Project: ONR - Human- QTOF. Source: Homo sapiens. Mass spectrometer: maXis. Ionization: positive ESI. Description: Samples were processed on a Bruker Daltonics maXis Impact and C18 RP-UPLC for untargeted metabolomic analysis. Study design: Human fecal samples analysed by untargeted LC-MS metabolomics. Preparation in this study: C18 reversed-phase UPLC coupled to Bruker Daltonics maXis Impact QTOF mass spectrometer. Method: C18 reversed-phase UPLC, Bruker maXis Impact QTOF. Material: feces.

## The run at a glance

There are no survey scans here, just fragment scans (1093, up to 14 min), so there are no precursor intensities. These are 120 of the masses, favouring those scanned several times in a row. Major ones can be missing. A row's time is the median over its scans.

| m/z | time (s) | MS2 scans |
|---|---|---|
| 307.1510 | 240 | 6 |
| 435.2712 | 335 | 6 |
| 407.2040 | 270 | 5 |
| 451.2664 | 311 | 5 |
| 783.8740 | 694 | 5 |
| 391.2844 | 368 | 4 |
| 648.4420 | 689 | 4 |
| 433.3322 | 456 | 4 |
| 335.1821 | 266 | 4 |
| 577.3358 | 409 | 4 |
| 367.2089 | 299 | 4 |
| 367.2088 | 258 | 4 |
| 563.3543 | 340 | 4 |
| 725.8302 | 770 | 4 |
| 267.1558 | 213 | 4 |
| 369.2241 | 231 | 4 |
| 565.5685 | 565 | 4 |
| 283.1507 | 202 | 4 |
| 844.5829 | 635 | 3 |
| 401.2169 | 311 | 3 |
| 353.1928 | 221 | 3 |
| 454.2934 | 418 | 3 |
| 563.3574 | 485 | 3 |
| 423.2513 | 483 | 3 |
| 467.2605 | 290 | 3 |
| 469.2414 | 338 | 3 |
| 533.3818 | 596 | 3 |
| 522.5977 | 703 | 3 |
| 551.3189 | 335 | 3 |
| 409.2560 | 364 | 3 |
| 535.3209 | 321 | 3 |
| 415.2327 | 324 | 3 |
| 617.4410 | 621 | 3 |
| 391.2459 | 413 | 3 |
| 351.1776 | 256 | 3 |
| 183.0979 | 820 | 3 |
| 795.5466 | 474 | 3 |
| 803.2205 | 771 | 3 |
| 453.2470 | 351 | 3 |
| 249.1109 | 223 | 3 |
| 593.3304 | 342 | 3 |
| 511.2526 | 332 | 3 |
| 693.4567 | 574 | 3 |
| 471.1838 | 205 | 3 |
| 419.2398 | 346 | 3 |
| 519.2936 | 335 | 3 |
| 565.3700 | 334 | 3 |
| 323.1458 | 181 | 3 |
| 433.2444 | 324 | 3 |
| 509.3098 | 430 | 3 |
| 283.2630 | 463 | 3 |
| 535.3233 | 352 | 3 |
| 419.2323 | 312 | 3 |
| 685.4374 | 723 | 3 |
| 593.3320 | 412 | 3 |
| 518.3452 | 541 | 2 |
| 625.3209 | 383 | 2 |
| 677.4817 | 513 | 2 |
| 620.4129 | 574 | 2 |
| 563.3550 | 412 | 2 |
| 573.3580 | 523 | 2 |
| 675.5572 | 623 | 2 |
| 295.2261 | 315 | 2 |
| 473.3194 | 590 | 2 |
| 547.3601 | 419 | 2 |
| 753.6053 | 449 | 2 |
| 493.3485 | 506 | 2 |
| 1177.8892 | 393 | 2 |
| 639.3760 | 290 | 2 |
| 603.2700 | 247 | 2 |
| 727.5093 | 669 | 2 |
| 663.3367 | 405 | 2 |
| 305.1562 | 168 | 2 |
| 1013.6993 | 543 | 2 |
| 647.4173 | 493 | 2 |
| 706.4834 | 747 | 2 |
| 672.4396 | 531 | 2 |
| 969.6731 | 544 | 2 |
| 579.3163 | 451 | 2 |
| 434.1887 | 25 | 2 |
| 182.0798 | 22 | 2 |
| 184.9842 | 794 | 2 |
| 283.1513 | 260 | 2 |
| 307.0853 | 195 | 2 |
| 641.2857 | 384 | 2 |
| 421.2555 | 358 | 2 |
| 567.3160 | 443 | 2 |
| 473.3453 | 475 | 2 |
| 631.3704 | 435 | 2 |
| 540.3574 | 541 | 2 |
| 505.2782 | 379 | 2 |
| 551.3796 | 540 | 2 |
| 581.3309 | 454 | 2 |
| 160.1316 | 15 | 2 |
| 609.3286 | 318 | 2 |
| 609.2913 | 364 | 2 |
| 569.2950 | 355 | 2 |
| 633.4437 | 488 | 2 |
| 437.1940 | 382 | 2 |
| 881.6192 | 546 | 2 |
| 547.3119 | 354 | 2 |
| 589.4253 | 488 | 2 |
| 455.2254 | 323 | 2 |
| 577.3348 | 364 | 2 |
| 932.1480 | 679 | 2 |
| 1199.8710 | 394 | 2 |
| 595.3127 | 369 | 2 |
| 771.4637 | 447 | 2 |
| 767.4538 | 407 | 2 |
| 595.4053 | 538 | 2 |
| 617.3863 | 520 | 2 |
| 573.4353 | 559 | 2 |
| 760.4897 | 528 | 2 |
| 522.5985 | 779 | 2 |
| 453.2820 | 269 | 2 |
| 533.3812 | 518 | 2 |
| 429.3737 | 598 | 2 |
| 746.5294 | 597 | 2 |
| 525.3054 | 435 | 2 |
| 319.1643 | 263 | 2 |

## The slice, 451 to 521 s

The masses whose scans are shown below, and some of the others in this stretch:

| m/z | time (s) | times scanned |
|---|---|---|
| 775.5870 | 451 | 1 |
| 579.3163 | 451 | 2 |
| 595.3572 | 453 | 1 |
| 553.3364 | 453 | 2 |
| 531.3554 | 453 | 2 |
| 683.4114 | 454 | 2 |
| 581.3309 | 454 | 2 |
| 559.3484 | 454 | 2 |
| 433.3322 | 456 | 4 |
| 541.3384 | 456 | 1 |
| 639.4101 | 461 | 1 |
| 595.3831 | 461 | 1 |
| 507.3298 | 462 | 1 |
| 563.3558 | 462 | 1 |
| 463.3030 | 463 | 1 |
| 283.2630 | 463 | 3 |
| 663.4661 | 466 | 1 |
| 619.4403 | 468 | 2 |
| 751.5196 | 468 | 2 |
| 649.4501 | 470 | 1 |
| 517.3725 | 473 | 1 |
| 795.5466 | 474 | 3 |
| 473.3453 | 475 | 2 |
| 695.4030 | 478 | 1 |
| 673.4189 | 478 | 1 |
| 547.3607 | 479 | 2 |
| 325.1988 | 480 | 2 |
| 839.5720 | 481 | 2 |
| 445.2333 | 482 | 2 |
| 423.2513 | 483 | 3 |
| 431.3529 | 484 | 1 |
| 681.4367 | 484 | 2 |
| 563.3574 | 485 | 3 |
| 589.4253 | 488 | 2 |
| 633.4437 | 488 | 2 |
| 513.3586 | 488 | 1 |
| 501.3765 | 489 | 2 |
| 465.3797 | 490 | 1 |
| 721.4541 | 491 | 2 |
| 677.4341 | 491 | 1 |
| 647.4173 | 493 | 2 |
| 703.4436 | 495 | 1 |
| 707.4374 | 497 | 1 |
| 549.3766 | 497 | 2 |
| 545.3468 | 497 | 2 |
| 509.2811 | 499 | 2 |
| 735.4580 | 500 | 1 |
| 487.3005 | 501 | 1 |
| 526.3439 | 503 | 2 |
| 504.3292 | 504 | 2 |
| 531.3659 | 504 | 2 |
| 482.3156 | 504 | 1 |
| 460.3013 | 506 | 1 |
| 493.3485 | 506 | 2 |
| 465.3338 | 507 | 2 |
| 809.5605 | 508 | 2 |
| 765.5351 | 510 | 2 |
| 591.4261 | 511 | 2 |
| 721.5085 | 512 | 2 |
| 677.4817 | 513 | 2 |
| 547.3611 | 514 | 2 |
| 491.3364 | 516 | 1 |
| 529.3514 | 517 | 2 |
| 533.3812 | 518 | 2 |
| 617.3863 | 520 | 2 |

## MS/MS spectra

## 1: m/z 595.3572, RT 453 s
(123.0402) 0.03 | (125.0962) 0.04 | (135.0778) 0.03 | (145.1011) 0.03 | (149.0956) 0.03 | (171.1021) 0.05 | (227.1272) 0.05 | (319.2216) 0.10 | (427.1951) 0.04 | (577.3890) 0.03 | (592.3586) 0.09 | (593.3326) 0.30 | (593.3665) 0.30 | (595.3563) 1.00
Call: No annotation.

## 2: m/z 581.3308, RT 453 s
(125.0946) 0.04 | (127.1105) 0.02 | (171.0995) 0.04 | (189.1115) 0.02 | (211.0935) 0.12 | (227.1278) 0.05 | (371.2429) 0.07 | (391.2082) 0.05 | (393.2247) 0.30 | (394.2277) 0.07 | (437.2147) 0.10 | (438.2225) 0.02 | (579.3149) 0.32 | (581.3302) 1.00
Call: Composition C29H50NaO10+; not identified further. Confidence 0.97.
Annotated peaks: 581.3302 C29H50NaO10+ precursor; 437.2147 C21H34NaO8+; 391.2082 C20H32NaO6+; 371.2429 C20H35O6+; 227.1278 C12H19O4+; 189.1115 C9H17O4+; 127.1105 C8H15O+; 125.0946 C8H13O+

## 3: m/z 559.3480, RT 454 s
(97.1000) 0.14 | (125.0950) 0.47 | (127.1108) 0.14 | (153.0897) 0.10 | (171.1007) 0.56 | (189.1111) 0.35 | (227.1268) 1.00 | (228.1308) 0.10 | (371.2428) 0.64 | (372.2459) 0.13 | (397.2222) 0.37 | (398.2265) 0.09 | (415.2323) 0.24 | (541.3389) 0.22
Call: Best ion formula, uncertain: C29H51O10+.
Annotated peaks: 415.2323 C21H35O8+; 397.2222 C21H33O7+; 371.2428 C20H35O6+; 227.1268 C12H19O4+; 189.1111 C9H17O4+; 171.1007 C9H15O3+; 153.0897 C9H13O2+; 127.1108 C8H15O+; 125.0950 C8H13O+; 97.1000 C7H13+

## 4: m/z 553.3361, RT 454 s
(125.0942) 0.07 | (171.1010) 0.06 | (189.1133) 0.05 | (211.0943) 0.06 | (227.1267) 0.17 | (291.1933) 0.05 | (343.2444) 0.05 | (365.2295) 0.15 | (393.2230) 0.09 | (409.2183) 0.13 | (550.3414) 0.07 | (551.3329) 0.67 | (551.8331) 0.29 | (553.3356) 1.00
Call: Best ion formula, uncertain: C28H50NaO9+. A better scan would help confirm this.

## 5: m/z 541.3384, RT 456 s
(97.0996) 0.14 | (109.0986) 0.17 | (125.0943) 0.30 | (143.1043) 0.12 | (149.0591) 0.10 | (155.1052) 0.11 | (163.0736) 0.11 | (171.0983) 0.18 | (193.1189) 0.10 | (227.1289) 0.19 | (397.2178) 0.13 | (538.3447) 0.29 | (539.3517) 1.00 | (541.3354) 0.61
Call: Composition C29H49O9+; not identified further. This ion alone may not settle the call.

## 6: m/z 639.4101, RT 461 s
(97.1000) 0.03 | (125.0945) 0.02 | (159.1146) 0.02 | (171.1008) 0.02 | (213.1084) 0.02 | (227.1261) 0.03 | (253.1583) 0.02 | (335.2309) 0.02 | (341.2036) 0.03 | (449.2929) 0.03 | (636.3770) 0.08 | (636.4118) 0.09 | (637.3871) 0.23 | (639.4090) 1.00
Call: Low-mass fragments fit 97.1000 C7H13+.

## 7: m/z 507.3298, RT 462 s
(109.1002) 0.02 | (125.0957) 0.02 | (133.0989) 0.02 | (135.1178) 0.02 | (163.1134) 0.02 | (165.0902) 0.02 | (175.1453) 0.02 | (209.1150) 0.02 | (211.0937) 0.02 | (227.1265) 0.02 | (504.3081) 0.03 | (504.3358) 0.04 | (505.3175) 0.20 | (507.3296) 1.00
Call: Best ion formula, uncertain: C27H48NaO7+. A better scan would help confirm this.

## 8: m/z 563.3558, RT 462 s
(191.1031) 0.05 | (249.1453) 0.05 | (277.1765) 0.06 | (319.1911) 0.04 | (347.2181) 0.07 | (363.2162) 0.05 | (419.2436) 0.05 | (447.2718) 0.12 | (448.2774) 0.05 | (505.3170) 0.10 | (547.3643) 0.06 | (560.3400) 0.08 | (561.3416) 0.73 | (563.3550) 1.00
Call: Best ion formula, uncertain: C30H52NaO8+. A better scan would help confirm this.

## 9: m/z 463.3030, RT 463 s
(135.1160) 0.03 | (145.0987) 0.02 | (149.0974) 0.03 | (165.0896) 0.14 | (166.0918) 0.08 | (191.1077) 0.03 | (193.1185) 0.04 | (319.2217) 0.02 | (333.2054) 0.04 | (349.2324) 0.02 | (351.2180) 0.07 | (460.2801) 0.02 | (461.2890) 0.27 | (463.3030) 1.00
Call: Low-mass fragments fit 135.1160 C10H15+.

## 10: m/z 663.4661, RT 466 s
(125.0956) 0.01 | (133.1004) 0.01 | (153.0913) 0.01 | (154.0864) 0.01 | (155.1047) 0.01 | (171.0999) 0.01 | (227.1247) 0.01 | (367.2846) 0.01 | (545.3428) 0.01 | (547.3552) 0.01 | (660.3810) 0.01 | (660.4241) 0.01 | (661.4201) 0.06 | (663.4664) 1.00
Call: Low-mass fragments fit 154.0864 C8H12NO2+, 133.1004 C10H13+.

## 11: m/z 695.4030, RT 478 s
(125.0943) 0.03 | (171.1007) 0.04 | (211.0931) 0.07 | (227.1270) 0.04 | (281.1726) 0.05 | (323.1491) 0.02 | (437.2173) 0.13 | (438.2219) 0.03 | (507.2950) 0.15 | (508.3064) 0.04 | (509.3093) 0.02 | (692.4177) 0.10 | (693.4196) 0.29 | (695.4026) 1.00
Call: No confident match or formula.

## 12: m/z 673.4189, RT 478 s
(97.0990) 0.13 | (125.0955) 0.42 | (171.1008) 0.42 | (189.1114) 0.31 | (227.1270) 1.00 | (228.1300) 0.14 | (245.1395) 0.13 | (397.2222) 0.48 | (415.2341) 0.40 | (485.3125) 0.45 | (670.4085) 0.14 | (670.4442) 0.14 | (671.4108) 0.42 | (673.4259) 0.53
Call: Tentative formulas, best first: C41H57N2O6+ 0.32. Low-mass fragments fit 97.0990 C7H13+.

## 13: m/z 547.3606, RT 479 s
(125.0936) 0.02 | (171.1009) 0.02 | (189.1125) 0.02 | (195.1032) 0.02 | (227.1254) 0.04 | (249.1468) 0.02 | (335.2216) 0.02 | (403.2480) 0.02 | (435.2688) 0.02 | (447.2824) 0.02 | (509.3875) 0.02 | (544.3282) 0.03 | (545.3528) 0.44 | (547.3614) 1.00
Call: Best ion formula, uncertain: C30H52NaO7+. A better scan would help confirm this.

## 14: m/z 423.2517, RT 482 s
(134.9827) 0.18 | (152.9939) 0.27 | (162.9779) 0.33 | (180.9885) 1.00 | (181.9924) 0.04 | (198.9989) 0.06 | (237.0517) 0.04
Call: Tentatively dibutyl 2-dibutoxyphosphorylbutanedioate, CCCCOC(=O)CC(C(=O)OCCCC)P(=O)(OCCCC)OCCCC (C20H39O7P, [M+H]+). A better scan would help confirm this. Confidence 0.58.
Structure candidates for C20H39O7P [M+H]+, most likely first: dibutyl 2-dibutoxyphosphorylbutanedioate, CCCCOC(=O)CC(C(=O)OCCCC)P(=O)(OCCCC)OCCCC (58%); something else (42%)
Annotated peaks: 198.9989 C4H8O7P+; 180.9885 C4H6O6P+; 162.9779 C4H4O5P+; 152.9939 C3H6O5P+; 134.9827 C3H4O4P+

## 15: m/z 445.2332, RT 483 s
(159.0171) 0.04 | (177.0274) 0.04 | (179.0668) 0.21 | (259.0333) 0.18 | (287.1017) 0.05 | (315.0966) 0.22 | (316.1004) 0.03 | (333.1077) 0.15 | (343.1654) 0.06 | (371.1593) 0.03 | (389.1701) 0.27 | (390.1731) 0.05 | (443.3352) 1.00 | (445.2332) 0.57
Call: Elutes with scan 14, and together they fit one molecule, C20H39O7P, as [M+H]+ there and [M+Na]+ here. So this ion is probably C20H39NaO7P+.
Annotated peaks: 445.2332 C20H39NaO7P+ precursor; 389.1701 C16H31NaO7P+ (C4H8 lost); 343.1654 C17H28O5P+; 333.1077 C12H23NaO7P+; 315.0966 C12H21NaO6P+; 287.1017 C11H21NaO5P+; 259.0333 C8H13NaO6P+; 179.0668 C8H12NaO3+

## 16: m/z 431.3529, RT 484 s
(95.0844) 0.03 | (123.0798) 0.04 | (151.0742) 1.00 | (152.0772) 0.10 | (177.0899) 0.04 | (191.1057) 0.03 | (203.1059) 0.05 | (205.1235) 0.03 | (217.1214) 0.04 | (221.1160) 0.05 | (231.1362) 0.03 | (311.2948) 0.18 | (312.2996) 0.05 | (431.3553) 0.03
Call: Likely formula C28H46O3 ([M+H]+, ion C28H47O3+). Confidence 0.83.
Structure candidates for C28H46O3 [M+H]+, most likely first: Cc1c(O)cc2c(c1C)OC(C)(C(=O)CCC(C)CCCC(C)CCCC(C)C)CC2 (in silico) (8%); Cc1c(O)cc2c(c1C)OC(C)(CCCC(C)CCCC(C)CCCC(C)C)CC2=O (4%); something else (88%)
Annotated peaks: 311.2948 C20H39O2+; 221.1160 C13H17O3+; 217.1214 C14H17O2+; 203.1059 C13H15O2+; 177.0899 C11H13O2+; 151.0742 C9H11O2+

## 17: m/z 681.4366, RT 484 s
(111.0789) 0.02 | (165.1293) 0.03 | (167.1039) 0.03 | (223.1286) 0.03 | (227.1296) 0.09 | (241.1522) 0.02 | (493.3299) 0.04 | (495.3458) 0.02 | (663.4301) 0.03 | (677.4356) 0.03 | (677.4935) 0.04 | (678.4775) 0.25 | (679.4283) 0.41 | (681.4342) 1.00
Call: Best ion formula, uncertain: C39H62NaO8+. A better scan would help confirm this.

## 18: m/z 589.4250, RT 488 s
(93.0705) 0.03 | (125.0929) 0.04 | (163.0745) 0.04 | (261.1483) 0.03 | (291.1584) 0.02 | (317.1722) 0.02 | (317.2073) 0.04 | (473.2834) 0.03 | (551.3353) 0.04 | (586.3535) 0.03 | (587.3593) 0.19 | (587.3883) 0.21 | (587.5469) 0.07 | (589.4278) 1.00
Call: Low-mass fragments fit 93.0705 C7H9+.

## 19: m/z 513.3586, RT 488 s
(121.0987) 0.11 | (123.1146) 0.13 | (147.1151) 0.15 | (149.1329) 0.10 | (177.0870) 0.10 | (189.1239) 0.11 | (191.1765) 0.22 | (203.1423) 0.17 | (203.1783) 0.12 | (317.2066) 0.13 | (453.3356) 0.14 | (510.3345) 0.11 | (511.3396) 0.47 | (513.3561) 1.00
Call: Best ion formula, uncertain: C32H49O5+. Confidence 0.84.
Annotated peaks: 513.3561 C32H49O5+ precursor; 453.3356 C30H45O3+ (C2H4O2 lost); 317.2066 C20H29O3+; 203.1783 C15H23+; 203.1423 C14H19O+; 191.1765 C14H23+; 149.1329 C11H17+; 147.1151 C11H15+; 123.1146 C9H15+; 121.0987 C9H13+

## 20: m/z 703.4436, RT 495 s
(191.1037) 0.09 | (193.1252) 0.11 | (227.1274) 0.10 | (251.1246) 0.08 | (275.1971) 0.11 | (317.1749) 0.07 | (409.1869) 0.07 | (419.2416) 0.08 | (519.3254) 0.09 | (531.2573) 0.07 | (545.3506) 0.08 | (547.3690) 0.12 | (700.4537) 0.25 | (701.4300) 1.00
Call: Tentative formulas, best first: C37H69O8P2+ 0.10.

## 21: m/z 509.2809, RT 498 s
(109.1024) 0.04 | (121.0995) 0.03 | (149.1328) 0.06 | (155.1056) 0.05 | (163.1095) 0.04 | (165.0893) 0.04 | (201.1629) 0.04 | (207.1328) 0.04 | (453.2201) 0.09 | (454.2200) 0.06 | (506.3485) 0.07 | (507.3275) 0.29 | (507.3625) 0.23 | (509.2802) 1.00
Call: Best ion formula, uncertain: C29H43NaO4P+. This ion alone may not settle the call.

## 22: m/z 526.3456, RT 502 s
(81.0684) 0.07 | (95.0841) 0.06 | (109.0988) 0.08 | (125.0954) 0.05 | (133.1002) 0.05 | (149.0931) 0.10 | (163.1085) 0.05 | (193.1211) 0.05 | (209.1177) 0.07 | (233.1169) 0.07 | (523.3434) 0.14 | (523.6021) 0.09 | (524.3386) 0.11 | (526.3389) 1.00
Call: Not annotated.

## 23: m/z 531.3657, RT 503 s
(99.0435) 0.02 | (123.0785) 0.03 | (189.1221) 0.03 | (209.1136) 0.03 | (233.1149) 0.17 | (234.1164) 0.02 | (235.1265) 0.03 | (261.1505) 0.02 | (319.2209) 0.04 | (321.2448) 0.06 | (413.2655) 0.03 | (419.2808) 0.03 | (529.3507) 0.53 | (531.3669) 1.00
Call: Best ion formula, uncertain: C30H52NaO6+. A better scan would help confirm this.

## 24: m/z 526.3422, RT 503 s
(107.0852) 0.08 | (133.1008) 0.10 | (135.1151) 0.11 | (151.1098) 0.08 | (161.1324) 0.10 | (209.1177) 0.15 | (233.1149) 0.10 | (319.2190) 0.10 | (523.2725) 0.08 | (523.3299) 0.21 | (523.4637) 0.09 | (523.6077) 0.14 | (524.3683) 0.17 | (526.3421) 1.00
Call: Low-mass fragments fit 133.1008 C10H13+, 107.0852 C8H11+.

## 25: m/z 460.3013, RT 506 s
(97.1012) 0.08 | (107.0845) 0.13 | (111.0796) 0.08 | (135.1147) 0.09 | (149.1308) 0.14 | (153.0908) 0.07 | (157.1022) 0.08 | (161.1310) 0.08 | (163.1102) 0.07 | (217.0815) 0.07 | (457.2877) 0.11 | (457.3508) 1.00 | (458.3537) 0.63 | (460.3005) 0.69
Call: Low-mass fragments fit 97.1012 C7H13+.

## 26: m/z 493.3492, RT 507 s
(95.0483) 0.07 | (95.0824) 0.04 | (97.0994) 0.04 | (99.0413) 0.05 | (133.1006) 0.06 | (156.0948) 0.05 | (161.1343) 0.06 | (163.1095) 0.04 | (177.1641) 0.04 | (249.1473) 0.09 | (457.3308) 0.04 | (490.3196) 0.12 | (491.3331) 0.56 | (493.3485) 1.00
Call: Low-mass fragments fit 133.1006 C10H13+, 97.0994 C7H13+.

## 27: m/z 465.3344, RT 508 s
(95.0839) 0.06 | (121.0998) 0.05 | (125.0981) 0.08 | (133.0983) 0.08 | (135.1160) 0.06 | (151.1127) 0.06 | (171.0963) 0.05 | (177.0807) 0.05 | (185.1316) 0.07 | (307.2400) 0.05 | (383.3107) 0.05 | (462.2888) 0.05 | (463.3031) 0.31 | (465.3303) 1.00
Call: Composition C29H46NaO3+; not identified further. This ion alone may not settle the call.

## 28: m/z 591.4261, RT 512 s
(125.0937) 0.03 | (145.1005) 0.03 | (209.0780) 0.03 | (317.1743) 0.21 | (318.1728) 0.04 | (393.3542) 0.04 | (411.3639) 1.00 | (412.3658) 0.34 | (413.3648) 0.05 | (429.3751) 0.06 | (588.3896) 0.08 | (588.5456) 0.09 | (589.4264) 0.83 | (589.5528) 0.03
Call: Likely formula C35H58O7 ([M+H]+, ion C35H59O7+).

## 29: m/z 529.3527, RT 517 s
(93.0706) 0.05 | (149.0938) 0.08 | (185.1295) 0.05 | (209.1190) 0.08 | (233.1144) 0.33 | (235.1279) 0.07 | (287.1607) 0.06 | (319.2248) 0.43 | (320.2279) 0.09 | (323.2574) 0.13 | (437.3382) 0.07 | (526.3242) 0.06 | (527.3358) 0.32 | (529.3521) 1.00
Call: Low-mass fragments fit 93.0706 C7H9+.

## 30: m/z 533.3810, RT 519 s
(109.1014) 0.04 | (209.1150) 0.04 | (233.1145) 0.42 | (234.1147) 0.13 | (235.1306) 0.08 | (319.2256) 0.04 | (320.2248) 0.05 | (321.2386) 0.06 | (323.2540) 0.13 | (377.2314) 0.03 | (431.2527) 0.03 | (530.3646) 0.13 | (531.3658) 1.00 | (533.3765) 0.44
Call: Best ion formula, uncertain: C30H54NaO6+.

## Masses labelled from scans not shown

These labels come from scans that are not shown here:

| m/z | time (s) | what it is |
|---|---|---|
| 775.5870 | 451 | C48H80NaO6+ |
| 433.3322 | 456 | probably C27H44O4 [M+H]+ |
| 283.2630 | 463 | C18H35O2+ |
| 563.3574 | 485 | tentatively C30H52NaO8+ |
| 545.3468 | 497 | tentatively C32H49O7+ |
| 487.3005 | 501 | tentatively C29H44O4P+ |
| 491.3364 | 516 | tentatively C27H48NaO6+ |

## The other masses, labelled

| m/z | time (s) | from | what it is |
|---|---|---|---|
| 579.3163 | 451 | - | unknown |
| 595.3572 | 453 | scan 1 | unknown |
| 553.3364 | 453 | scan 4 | tentatively C28H50NaO9+ |
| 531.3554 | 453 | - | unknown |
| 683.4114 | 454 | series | probably an ethoxylated polymer, in a series with steps of C2H4O |
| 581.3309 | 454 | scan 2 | C29H50NaO10+ |
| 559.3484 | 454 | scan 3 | tentatively C29H51O10+ |
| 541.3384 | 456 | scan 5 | probably C29H49O9+ |
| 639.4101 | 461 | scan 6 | unknown |
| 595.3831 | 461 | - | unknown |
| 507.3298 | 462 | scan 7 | tentatively C27H48NaO7+ |
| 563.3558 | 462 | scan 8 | tentatively C30H52NaO8+ |
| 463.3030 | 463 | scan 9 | unknown |
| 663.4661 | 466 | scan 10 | unknown |
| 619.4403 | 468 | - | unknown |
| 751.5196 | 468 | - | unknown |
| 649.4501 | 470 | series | probably an ethoxylated polymer, in a series with steps of C2H4O |
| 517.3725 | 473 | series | probably an ethoxylated polymer, in a series with steps of C2H4O |
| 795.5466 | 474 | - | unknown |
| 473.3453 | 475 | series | probably an ethoxylated polymer, in a series with steps of C2H4O |
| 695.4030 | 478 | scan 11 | unknown |
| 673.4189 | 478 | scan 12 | unknown |
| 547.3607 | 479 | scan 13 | tentatively C30H52NaO7+ |
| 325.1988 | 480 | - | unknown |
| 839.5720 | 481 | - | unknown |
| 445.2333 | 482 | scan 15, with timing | probably [M+Na]+ of the molecule that gives 423.2513 (tentatively dibutyl 2-dibutoxyphosphorylbutanedioate), usually a lab contaminant |
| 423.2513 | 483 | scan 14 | tentatively dibutyl 2-dibutoxyphosphorylbutanedioate, C20H39O7P [M+H]+, usually a lab contaminant |
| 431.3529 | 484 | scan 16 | probably C28H46O3 [M+H]+ |
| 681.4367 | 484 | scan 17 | tentatively C39H62NaO8+ |
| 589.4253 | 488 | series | probably an ethoxylated polymer, in a series with steps of C2H4O |
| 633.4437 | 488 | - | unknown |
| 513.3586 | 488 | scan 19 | tentatively C32H49O5+ |
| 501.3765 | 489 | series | probably an ethoxylated polymer, in a series with steps of C2H4O |
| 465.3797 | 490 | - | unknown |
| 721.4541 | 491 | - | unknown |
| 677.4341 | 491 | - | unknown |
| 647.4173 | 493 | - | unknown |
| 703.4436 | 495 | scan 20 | unknown |
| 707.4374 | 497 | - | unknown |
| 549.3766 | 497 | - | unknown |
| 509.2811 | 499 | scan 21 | tentatively C29H43NaO4P+ |
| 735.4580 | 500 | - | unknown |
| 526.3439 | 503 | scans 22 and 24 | unknown |
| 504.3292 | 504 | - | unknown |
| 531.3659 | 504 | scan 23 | tentatively C30H52NaO6+ |
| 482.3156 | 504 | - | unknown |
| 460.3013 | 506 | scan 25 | unknown |
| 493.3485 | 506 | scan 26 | unknown |
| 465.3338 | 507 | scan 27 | probably C29H46NaO3+ |
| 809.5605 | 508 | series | probably an ethoxylated polymer, in a series with steps of C2H4O |
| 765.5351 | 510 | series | probably an ethoxylated polymer, in a series with steps of C2H4O |
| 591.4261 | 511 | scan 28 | probably C35H58O7 [M+H]+ |
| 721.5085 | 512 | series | probably an ethoxylated polymer, in a series with steps of C2H4O |
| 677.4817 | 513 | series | probably an ethoxylated polymer, in a series with steps of C2H4O |
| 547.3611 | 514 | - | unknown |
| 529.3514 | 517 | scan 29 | unknown |
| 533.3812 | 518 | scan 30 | tentatively C30H54NaO6+ |
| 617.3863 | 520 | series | probably an ethoxylated polymer, in a series with steps of C2H4O |

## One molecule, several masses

- At 483 s, 2 masses probably come from one molecule, tentatively dibutyl 2-dibutoxyphosphorylbutanedioate (C20H39O7P), usually a lab contaminant: 423.2513 [M+H]+ and 445.2333 [M+Na]+.